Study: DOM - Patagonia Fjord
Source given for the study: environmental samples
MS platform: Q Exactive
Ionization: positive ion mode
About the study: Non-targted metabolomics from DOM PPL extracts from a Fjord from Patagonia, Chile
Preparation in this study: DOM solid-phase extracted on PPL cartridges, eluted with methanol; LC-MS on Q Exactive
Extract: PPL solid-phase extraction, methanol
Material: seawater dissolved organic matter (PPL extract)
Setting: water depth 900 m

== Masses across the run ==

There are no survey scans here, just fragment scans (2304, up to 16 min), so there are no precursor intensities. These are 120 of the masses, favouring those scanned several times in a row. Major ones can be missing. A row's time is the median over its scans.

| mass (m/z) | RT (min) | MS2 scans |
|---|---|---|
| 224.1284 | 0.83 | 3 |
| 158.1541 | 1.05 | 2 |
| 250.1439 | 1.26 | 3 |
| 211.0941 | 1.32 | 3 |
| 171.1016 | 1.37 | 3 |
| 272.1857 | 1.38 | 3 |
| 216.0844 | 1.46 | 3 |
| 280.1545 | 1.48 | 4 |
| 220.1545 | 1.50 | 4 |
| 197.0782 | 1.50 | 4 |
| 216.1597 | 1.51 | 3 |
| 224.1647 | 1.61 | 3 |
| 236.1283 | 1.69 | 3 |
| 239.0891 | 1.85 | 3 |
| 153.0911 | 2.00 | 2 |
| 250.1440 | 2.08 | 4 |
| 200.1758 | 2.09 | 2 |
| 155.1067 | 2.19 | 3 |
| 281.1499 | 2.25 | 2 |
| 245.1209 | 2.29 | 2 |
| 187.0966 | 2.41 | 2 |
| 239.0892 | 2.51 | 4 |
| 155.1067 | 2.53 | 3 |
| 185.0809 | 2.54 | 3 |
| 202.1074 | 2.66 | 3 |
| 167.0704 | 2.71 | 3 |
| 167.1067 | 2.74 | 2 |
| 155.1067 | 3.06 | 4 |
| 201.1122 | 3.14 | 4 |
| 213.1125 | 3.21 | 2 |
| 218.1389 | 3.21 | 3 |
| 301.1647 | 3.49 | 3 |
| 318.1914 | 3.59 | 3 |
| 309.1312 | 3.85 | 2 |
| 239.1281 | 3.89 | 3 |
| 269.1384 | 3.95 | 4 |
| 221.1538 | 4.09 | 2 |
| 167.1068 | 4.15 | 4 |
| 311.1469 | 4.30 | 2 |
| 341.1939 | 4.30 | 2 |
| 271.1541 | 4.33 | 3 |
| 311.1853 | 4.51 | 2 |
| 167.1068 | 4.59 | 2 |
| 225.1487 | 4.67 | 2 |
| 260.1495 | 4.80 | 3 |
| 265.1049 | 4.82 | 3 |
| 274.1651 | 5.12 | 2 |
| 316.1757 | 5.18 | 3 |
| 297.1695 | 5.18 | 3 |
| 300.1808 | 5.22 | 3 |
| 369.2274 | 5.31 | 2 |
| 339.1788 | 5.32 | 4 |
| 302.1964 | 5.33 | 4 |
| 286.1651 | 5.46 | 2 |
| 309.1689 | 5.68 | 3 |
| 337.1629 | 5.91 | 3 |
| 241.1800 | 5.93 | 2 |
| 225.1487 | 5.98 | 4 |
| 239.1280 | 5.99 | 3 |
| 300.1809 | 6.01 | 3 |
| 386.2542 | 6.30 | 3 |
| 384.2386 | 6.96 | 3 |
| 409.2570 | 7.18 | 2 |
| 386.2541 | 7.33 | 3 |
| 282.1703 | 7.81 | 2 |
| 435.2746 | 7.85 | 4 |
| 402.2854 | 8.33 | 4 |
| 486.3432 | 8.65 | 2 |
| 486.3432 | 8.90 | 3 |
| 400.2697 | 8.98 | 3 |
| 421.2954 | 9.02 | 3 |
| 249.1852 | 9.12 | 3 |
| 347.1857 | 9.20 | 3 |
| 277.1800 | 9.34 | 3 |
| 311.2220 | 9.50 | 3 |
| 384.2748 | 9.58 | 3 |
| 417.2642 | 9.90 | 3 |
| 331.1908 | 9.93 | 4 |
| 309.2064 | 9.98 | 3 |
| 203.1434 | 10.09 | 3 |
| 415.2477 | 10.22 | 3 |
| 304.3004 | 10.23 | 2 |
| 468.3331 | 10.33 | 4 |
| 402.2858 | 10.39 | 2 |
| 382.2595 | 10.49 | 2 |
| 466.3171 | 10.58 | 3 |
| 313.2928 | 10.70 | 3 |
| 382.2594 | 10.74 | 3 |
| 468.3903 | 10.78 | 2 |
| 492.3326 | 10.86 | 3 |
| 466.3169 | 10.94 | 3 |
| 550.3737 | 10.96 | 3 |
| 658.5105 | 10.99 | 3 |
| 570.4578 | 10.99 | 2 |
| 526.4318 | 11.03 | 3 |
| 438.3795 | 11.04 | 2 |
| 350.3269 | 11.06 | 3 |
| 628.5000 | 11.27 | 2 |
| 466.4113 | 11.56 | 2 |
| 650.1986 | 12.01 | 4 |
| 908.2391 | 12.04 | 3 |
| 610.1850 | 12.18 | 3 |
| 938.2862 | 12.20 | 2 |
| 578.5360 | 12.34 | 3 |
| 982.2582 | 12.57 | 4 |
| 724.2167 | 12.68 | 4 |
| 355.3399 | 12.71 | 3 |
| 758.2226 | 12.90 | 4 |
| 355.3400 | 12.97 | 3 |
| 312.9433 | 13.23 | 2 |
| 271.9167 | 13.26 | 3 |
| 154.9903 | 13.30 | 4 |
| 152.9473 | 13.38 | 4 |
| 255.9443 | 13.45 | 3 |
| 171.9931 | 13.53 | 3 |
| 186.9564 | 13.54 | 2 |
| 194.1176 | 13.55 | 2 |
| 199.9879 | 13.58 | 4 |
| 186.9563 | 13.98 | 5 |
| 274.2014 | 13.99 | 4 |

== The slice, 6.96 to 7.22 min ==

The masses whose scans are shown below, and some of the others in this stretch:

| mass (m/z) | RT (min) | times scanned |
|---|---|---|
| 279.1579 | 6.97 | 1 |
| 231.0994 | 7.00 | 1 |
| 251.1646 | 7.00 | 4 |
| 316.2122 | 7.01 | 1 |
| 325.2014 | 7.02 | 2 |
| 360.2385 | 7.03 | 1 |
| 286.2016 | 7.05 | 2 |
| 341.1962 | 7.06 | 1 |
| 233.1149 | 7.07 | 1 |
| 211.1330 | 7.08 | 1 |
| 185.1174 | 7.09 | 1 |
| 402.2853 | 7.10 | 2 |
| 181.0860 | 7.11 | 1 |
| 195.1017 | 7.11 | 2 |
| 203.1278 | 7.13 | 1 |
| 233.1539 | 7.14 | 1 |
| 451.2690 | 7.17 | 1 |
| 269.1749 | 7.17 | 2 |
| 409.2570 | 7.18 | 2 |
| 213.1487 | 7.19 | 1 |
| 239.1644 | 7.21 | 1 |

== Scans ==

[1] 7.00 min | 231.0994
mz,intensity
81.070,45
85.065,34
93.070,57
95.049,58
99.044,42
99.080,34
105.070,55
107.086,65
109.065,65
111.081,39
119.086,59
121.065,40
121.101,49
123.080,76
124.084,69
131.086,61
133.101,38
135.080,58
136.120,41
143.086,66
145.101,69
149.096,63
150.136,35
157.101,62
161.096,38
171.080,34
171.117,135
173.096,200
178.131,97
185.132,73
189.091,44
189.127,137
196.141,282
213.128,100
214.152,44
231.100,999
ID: The ion is C12H16NaO3+. This ion alone may not settle the call.
Annotated peaks: 81.070 = C6H9+ | 85.065 = C5H9O+ | 93.070 = C7H9+ | 95.049 = C6H7O+ | 99.044 = C5H7O2+ | 99.080 = C6H11O+ | 105.070 = C8H9+ | 107.086 = C8H11+ | 109.065 = C7H9O+ | 111.081 = C7H11O+ | 119.086 = C9H11+ | 131.086 = C10H11+ | 143.086 = C11H11+ | 157.101 = C12H13+ | 161.096 = C11H13O+ (loss of CH3NaO2) | 171.080 = C12H11O+ | 173.096 = C12H13O+ | 189.091 = C12H13O2+ | 231.100 = C12H16NaO3+ precursor

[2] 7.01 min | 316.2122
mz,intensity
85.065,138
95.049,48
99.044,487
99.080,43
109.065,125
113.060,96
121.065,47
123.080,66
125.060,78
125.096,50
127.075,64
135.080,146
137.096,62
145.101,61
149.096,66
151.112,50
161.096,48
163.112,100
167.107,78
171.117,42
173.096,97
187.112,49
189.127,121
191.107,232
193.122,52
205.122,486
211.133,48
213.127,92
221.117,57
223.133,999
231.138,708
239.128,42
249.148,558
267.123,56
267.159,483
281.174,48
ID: Ion C16H30NO5+, likely [M+NH4]+ of C16H26O5; structure open.
Annotated peaks: 85.065 = C5H9O+ | 95.049 = C6H7O+ | 99.044 = C5H7O2+ | 99.080 = C6H11O+ | 109.065 = C7H9O+ | 113.060 = C6H9O2+ | 125.060 = C7H9O2+ | 127.075 = C7H11O2+ | 137.096 = C9H13O+ | 151.112 = C10H15O+ | 161.096 = C11H13O+ | 163.112 = C11H15O+ | 167.107 = C10H15O2+ | 171.117 = C13H15+ | 173.096 = C12H13O+ | 187.112 = C13H15O+ | 189.127 = C13H17O+ | 205.122 = C13H17O2+ | 211.133 = C12H19O3+ | 213.127 = C15H17O+ | 221.117 = C13H17O3+ | 223.133 = C13H19O3+ | 231.138 = C15H19O2+ | 239.128 = C13H19O4+ | 249.148 = C15H21O3+ | 267.159 = C15H23O4+ | 281.174 = C16H25O4+ (loss of H2O + NH3)

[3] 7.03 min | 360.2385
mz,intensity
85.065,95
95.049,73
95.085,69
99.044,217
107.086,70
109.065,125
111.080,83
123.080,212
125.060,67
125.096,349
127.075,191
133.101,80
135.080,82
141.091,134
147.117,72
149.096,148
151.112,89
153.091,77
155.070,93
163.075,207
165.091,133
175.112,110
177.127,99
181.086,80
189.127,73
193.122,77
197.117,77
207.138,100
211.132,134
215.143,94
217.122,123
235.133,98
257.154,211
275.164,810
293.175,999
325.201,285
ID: Ion C18H34NO6+, likely [M+NH4]+ of C18H30O6; structure open.
Annotated peaks: 85.065 = C5H9O+ | 95.049 = C6H7O+ | 95.085 = C7H11+ | 99.044 = C5H7O2+ | 107.086 = C8H11+ | 109.065 = C7H9O+ | 111.080 = C7H11O+ | 125.060 = C7H9O2+ | 127.075 = C7H11O2+ | 141.091 = C8H13O2+ | 147.117 = C11H15+ | 151.112 = C10H15O+ | 153.091 = C9H13O2+ | 155.070 = C8H11O3+ | 163.075 = C10H11O2+ | 165.091 = C10H13O2+ | 175.112 = C12H15O+ | 177.127 = C12H17O+ | 181.086 = C10H13O3+ | 189.127 = C13H17O+ | 193.122 = C12H17O2+ | 197.117 = C11H17O3+ | 211.132 = C12H19O3+ | 215.143 = C15H19O+ | 257.154 = C17H21O2+ | 275.164 = C17H23O3+ | 293.175 = C17H25O4+ | 325.201 = C18H29O5+ (loss of H2O + NH3)

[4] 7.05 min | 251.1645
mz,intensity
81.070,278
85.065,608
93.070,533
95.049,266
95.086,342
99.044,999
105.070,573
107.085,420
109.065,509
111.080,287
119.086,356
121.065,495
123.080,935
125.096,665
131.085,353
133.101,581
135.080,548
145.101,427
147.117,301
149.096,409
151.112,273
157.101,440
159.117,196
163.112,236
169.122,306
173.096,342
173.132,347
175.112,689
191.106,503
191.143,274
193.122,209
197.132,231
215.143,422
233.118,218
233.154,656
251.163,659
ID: The ion is C15H23O3+.
Annotated peaks: 81.070 = C6H9+ | 85.065 = C5H9O+ | 93.070 = C7H9+ | 95.049 = C6H7O+ | 95.086 = C7H11+ | 99.044 = C5H7O2+ | 105.070 = C8H9+ | 107.085 = C8H11+ | 109.065 = C7H9O+ | 111.080 = C7H11O+ | 119.086 = C9H11+ | 131.085 = C10H11+ | 147.117 = C11H15+ | 151.112 = C10H15O+ | 157.101 = C12H13+ | 159.117 = C12H15+ (loss of C3H8O3) | 163.112 = C11H15O+ (loss of C4H8O2) | 169.122 = C10H17O2+ (loss of C5H6O) | 173.096 = C12H13O+ | 173.132 = C13H17+ (loss of C2H6O3) | 175.112 = C12H15O+ (loss of C3H8O2) | 191.143 = C13H19O+ (loss of C2H4O2) | 193.122 = C12H17O2+ (loss of C3H6O) | 197.132 = C15H17+ (loss of 3 H2O) | 215.143 = C15H19O+ (loss of 2 H2O) | 233.154 = C15H21O2+ (loss of H2O) | 251.163 = C15H23O3+ precursor

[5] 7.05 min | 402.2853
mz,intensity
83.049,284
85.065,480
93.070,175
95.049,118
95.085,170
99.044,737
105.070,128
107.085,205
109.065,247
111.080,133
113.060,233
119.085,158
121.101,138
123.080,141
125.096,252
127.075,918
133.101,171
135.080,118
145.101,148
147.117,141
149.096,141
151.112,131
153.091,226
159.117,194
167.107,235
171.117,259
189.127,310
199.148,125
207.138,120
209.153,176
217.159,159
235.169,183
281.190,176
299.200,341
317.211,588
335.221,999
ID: Ion C21H40NO6+, likely [M+NH4]+ of C21H36O6; structure open.
Annotated peaks: 83.049 = C5H7O+ | 85.065 = C5H9O+ | 93.070 = C7H9+ | 95.049 = C6H7O+ | 95.085 = C7H11+ | 99.044 = C5H7O2+ | 105.070 = C8H9+ | 107.085 = C8H11+ | 109.065 = C7H9O+ | 111.080 = C7H11O+ | 113.060 = C6H9O2+ | 119.085 = C9H11+ | 127.075 = C7H11O2+ | 147.117 = C11H15+ | 151.112 = C10H15O+ | 153.091 = C9H13O2+ | 159.117 = C12H15+ | 167.107 = C10H15O2+ | 171.117 = C13H15+ | 189.127 = C13H17O+ | 199.148 = C15H19+ | 207.138 = C13H19O2+ | 209.153 = C13H21O2+ | 217.159 = C15H21O+ | 299.200 = C20H27O2+ | 317.211 = C20H29O3+ | 335.221 = C20H31O4+

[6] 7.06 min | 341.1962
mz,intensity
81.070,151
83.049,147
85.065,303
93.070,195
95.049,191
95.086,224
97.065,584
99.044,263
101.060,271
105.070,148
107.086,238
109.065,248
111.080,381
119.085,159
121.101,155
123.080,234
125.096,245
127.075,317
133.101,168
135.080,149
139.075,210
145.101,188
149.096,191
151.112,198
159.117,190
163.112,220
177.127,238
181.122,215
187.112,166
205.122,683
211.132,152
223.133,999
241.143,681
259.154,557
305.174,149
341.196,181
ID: Ion C18H29O6+, likely [M+H]+ of C18H28O6; structure open.
Annotated peaks: 81.070 = C6H9+ | 83.049 = C5H7O+ | 85.065 = C5H9O+ | 93.070 = C7H9+ | 95.049 = C6H7O+ | 95.086 = C7H11+ | 97.065 = C6H9O+ | 99.044 = C5H7O2+ | 101.060 = C5H9O2+ | 105.070 = C8H9+ | 107.086 = C8H11+ | 109.065 = C7H9O+ | 111.080 = C7H11O+ | 119.085 = C9H11+ | 127.075 = C7H11O2+ | 139.075 = C8H11O2+ | 151.112 = C10H15O+ | 159.117 = C12H15+ | 163.112 = C11H15O+ | 177.127 = C12H17O+ | 181.122 = C11H17O2+ | 187.112 = C13H15O+ | 205.122 = C13H17O2+ | 211.132 = C12H19O3+ | 223.133 = C13H19O3+ | 241.143 = C13H21O4+ | 259.154 = C13H23O5+ (loss of C5H6O) | 305.174 = C18H25O4+ (loss of 2 H2O) | 341.196 = C18H29O6+ precursor

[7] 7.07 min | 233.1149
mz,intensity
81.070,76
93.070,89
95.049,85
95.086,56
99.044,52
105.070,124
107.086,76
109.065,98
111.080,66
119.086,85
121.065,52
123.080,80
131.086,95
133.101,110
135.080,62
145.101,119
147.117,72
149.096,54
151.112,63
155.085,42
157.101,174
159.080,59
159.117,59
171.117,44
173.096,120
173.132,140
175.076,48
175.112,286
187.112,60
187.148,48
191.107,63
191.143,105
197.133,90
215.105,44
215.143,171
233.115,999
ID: Ion C12H18NaO3+, likely [M+Na]+ of C12H18O3; structure open.
Annotated peaks: 81.070 = C6H9+ | 93.070 = C7H9+ | 95.049 = C6H7O+ | 95.086 = C7H11+ | 99.044 = C5H7O2+ | 105.070 = C8H9+ | 107.086 = C8H11+ | 109.065 = C7H9O+ | 111.080 = C7H11O+ | 119.086 = C9H11+ | 131.086 = C10H11+ | 147.117 = C11H15+ (loss of CH3NaO3) | 151.112 = C10H15O+ (loss of C2H3NaO2) | 155.085 = C12H11+ | 157.101 = C12H13+ | 159.080 = C11H11O+ | 159.117 = C12H15+ | 173.096 = C12H13O+ | 175.112 = C12H15O+ | 191.107 = C12H15O2+ | 215.105 = C12H16NaO2+ (loss of H2O) | 233.115 = C12H18NaO3+ precursor

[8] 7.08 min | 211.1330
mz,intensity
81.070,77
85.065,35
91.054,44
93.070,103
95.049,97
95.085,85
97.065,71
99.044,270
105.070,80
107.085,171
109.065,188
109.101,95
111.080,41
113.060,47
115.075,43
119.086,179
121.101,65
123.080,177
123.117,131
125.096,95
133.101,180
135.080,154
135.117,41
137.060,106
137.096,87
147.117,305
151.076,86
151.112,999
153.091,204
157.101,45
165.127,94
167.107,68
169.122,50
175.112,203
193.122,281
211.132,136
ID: The ion is C12H19O3+.
Annotated peaks: 81.070 = C6H9+ | 91.054 = C7H7+ | 93.070 = C7H9+ | 95.049 = C6H7O+ | 95.085 = C7H11+ | 97.065 = C6H9O+ | 99.044 = C5H7O2+ | 105.070 = C8H9+ | 107.085 = C8H11+ | 109.065 = C7H9O+ | 109.101 = C8H13+ | 111.080 = C7H11O+ | 113.060 = C6H9O2+ (loss of C6H10O) | 115.075 = C6H11O2+ (loss of C6H8O) | 119.086 = C9H11+ (loss of C3H8O3) | 123.117 = C9H15+ (loss of C3H4O3) | 135.117 = C10H15+ (loss of C2H4O3) | 137.060 = C8H9O2+ (loss of C4H10O) | 137.096 = C9H13O+ (loss of C3H6O2) | 147.117 = C11H15+ (loss of CH2O2 + H2O) | 151.076 = C9H11O2+ (loss of C3H8O) | 151.112 = C10H15O+ (loss of C2H4O2) | 153.091 = C9H13O2+ (loss of C3H6O) | 157.101 = C12H13+ (loss of 3 H2O) | 165.127 = C11H17O+ (loss of CH2O2) | 167.107 = C10H15O2+ (loss of C2H4O) | 169.122 = C10H17O2+ (loss of C2H2O) | 175.112 = C12H15O+ (loss of 2 H2O) | 193.122 = C12H17O2+ (loss of H2O) | 211.132 = C12H19O3+ precursor

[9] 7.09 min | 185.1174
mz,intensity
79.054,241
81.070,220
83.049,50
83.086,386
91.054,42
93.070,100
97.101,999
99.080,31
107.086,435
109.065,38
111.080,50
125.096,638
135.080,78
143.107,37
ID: The ion is C10H17O3+.
Annotated peaks: 79.054 = C6H7+ | 81.070 = C6H9+ | 83.049 = C5H7O+ | 83.086 = C6H11+ | 91.054 = C7H7+ | 93.070 = C7H9+ (loss of C3H8O3) | 97.101 = C7H13+ (loss of C3H4O3) | 107.086 = C8H11+ (loss of C2H6O3) | 111.080 = C7H11O+ (loss of C3H6O2)

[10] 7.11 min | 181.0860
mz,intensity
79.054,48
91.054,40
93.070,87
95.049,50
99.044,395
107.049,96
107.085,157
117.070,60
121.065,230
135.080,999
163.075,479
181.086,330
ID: The ion is C10H13O3+.
Annotated peaks: 79.054 = C6H7+ | 91.054 = C7H7+ (loss of C3H6O3) | 93.070 = C7H9+ (loss of C3H4O3) | 95.049 = C6H7O+ (loss of C4H6O2) | 99.044 = C5H7O2+ (loss of C5H6O) | 107.049 = C7H7O+ (loss of C3H6O2) | 107.085 = C8H11+ (loss of C2H2O3) | 117.070 = C9H9+ (loss of CH2O2 + H2O) | 163.075 = C10H11O2+ (loss of H2O) | 181.086 = C10H13O3+ precursor

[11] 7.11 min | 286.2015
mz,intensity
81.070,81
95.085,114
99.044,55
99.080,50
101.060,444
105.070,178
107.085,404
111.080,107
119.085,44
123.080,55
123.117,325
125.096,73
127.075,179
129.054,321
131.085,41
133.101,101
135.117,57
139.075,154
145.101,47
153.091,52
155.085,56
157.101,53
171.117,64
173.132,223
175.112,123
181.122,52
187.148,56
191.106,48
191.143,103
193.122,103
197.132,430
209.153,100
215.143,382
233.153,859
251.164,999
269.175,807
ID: Ion C15H28NO4+, likely [M+NH4]+ of C15H24O4; structure open.
Annotated peaks: 81.070 = C6H9+ | 95.085 = C7H11+ | 99.044 = C5H7O2+ | 99.080 = C6H11O+ | 101.060 = C5H9O2+ | 105.070 = C8H9+ | 107.085 = C8H11+ | 111.080 = C7H11O+ | 119.085 = C9H11+ | 123.117 = C9H15+ | 127.075 = C7H11O2+ | 129.054 = C6H9O3+ | 131.085 = C10H11+ | 135.117 = C10H15+ | 139.075 = C8H11O2+ | 153.091 = C9H13O2+ | 155.085 = C12H11+ | 157.101 = C12H13+ | 171.117 = C13H15+ | 173.132 = C13H17+ | 175.112 = C12H15O+ | 181.122 = C11H17O2+ | 187.148 = C14H19+ | 191.106 = C12H15O2+ | 191.143 = C13H19O+ | 193.122 = C12H17O2+ | 197.132 = C15H17+ | 209.153 = C13H21O2+ (loss of C2H7NO2) | 215.143 = C15H19O+ | 233.153 = C15H21O2+ (loss of 2 H2O + NH3) | 251.164 = C15H23O3+ (loss of H2O + NH3) | 269.175 = C15H25O4+ (loss of NH3)

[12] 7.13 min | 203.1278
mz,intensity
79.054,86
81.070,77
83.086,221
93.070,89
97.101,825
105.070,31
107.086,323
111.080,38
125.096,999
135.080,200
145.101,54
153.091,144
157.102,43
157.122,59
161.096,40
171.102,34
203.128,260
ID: [M+H]+ of C10H18O4; best candidate, uncertain: COC(=O)CCCCCCCC(=O)O.
Possible structures for C10H18O4 [M+H]+ (probability): 51% COC(=O)CCCCCCCC(=O)O | 9% Sebacic acid, O=C(O)CCCCCCCCC(=O)O | 40% other
Annotated peaks: 79.054 = C6H7+ | 81.070 = C6H9+ | 83.086 = C6H11+ | 93.070 = C7H9+ | 97.101 = C7H13+ | 107.086 = C8H11+ | 153.091 = C9H13O2+ | 157.122 = C9H17O2+ (loss of CH2O2) | 203.128 = C10H19O4+ precursor

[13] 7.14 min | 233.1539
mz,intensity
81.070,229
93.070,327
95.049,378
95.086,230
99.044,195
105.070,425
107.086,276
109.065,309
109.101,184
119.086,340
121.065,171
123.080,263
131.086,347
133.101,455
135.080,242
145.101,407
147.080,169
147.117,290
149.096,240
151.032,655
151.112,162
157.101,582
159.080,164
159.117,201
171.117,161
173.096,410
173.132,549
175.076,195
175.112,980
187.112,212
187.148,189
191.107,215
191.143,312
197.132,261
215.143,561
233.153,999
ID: The ion is C15H21O2+.
Annotated peaks: 81.070 = C6H9+ | 93.070 = C7H9+ | 95.049 = C6H7O+ | 95.086 = C7H11+ | 99.044 = C5H7O2+ | 105.070 = C8H9+ | 107.086 = C8H11+ | 109.065 = C7H9O+ | 109.101 = C8H13+ | 119.086 = C9H11+ | 131.086 = C10H11+ | 147.080 = C10H11O+ (loss of C5H10O) | 147.117 = C11H15+ (loss of C4H6O2) | 151.112 = C10H15O+ (loss of C5H6O) | 157.101 = C12H13+ (loss of C3H8O2) | 159.080 = C11H11O+ (loss of C4H10O) | 159.117 = C12H15+ (loss of C3H6O2) | 171.117 = C13H15+ (loss of C2H6O2) | 173.096 = C12H13O+ (loss of C3H8O) | 173.132 = C13H17+ (loss of C2H4O2) | 175.076 = C11H11O2+ (loss of C4H10) | 175.112 = C12H15O+ (loss of C3H6O) | 187.112 = C13H15O+ (loss of C2H6O) | 187.148 = C14H19+ (loss of CH2O2) | 191.107 = C12H15O2+ (loss of C3H6) | 191.143 = C13H19O+ (loss of C2H2O) | 197.132 = C15H17+ (loss of 2 H2O) | 215.143 = C15H19O+ (loss of H2O) | 233.153 = C15H21O2+ precursor

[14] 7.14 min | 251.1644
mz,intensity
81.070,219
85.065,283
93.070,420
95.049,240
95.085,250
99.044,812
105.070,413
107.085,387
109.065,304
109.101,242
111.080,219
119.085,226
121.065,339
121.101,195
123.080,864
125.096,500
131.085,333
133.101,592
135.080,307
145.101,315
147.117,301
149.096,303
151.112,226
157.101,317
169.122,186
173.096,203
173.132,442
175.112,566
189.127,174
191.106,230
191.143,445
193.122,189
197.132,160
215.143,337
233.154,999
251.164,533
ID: The ion is C15H23O3+.
Annotated peaks: 81.070 = C6H9+ | 85.065 = C5H9O+ | 93.070 = C7H9+ | 95.049 = C6H7O+ | 95.085 = C7H11+ | 99.044 = C5H7O2+ | 105.070 = C8H9+ | 107.085 = C8H11+ | 109.065 = C7H9O+ | 109.101 = C8H13+ | 111.080 = C7H11O+ | 119.085 = C9H11+ | 131.085 = C10H11+ | 147.117 = C11H15+ | 151.112 = C10H15O+ | 157.101 = C12H13+ | 169.122 = C10H17O2+ (loss of C5H6O) | 173.096 = C12H13O+ | 173.132 = C13H17+ (loss of C2H6O3) | 175.112 = C12H15O+ (loss of C3H8O2) | 189.127 = C13H17O+ (loss of C2H6O2) | 191.106 = C12H15O2+ (loss of C3H8O) | 191.143 = C13H19O+ (loss of C2H4O2) | 193.122 = C12H17O2+ (loss of C3H6O) | 197.132 = C15H17+ (loss of 3 H2O) | 215.143 = C15H19O+ (loss of 2 H2O) | 233.154 = C15H21O2+ (loss of H2O) | 251.164 = C15H23O3+ precursor

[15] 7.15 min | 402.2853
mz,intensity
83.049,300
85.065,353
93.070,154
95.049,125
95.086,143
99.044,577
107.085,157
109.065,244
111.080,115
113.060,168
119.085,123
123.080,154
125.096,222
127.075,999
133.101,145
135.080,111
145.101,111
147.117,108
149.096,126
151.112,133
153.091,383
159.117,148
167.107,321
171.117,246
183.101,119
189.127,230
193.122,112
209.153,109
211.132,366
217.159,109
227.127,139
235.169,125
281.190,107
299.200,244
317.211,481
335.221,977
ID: Ion C21H40NO6+, likely [M+NH4]+ of C21H36O6; structure open.
Annotated peaks: 83.049 = C5H7O+ | 85.065 = C5H9O+ | 93.070 = C7H9+ | 95.049 = C6H7O+ | 95.086 = C7H11+ | 99.044 = C5H7O2+ | 107.085 = C8H11+ | 109.065 = C7H9O+ | 111.080 = C7H11O+ | 113.060 = C6H9O2+ | 119.085 = C9H11+ | 127.075 = C7H11O2+ | 147.117 = C11H15+ | 151.112 = C10H15O+ | 153.091 = C9H13O2+ | 159.117 = C12H15+ | 167.107 = C10H15O2+ | 171.117 = C13H15+ | 183.101 = C10H15O3+ | 189.127 = C13H17O+ | 193.122 = C12H17O2+ | 209.153 = C13H21O2+ | 211.132 = C12H19O3+ | 217.159 = C15H21O+ | 227.127 = C12H19O4+ | 299.200 = C20H27O2+ | 317.211 = C20H29O3+ | 335.221 = C20H31O4+

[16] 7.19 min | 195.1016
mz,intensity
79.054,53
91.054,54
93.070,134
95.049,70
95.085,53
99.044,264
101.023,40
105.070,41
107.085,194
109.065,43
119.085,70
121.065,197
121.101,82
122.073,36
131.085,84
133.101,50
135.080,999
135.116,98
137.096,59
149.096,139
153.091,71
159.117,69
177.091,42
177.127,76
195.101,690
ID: The ion is C11H15O3+.
Annotated peaks: 79.054 = C6H7+ | 91.054 = C7H7+ | 93.070 = C7H9+ | 95.049 = C6H7O+ | 95.085 = C7H11+ | 99.044 = C5H7O2+ (loss of C6H8O) | 105.070 = C8H9+ (loss of C3H6O3) | 107.085 = C8H11+ (loss of C3H4O3) | 109.065 = C7H9O+ (loss of C4H6O2) | 119.085 = C9H11+ (loss of C2H4O3) | 131.085 = C10H11+ (loss of CH2O2 + H2O) | 137.096 = C9H13O+ (loss of C2H2O2) | 153.091 = C9H13O2+ (loss of C2H2O) | 177.091 = C11H13O2+ (loss of H2O) | 195.101 = C11H15O3+ precursor

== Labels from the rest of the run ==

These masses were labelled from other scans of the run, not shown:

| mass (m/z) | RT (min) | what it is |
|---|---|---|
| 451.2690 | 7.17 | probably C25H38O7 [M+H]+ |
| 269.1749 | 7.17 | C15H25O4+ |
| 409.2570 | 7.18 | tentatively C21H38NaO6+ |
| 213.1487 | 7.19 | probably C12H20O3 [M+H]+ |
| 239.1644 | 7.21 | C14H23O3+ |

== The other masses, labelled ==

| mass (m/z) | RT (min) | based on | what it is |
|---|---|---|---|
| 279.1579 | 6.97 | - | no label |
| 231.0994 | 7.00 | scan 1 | probably C12H16NaO3+ |
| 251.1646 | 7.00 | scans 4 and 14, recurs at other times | C15H23O3+ (perhaps background, or a peak's tail) |
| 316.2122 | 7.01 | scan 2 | probably C16H26O5 [M+NH4]+ |
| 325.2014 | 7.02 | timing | probably [M+H-H2O]+ of the molecule that gives 360.2385 (C18H30O6) |
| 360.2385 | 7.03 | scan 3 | probably C18H30O6 [M+NH4]+ |
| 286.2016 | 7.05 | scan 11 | probably C15H24O4 [M+NH4]+ |
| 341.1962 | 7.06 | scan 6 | probably C18H28O6 [M+H]+ |
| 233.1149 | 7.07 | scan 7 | probably C12H18O3 [M+Na]+ |
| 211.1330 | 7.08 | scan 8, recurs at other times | C12H19O3+ (perhaps background, or a peak's tail) |
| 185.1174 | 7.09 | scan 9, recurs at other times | C10H17O3+ (perhaps background, or a peak's tail) |
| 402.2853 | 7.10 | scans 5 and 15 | probably C21H36O6 [M+NH4]+ |
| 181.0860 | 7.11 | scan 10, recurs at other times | C10H13O3+ (perhaps background, or a peak's tail) |
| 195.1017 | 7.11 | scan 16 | C11H15O3+ |
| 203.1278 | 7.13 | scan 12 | tentatively COC(=O)CCCCCCCC(=O)O, C10H18O4 [M+H]+ |
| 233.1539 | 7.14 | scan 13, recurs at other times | C15H21O2+ (perhaps background, or a peak's tail) |

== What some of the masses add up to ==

- At 7.03 min, 2 masses probably come from one molecule, C18H30O6: 360.2385 [M+NH4]+ and 325.2014 [M+H-H2O]+.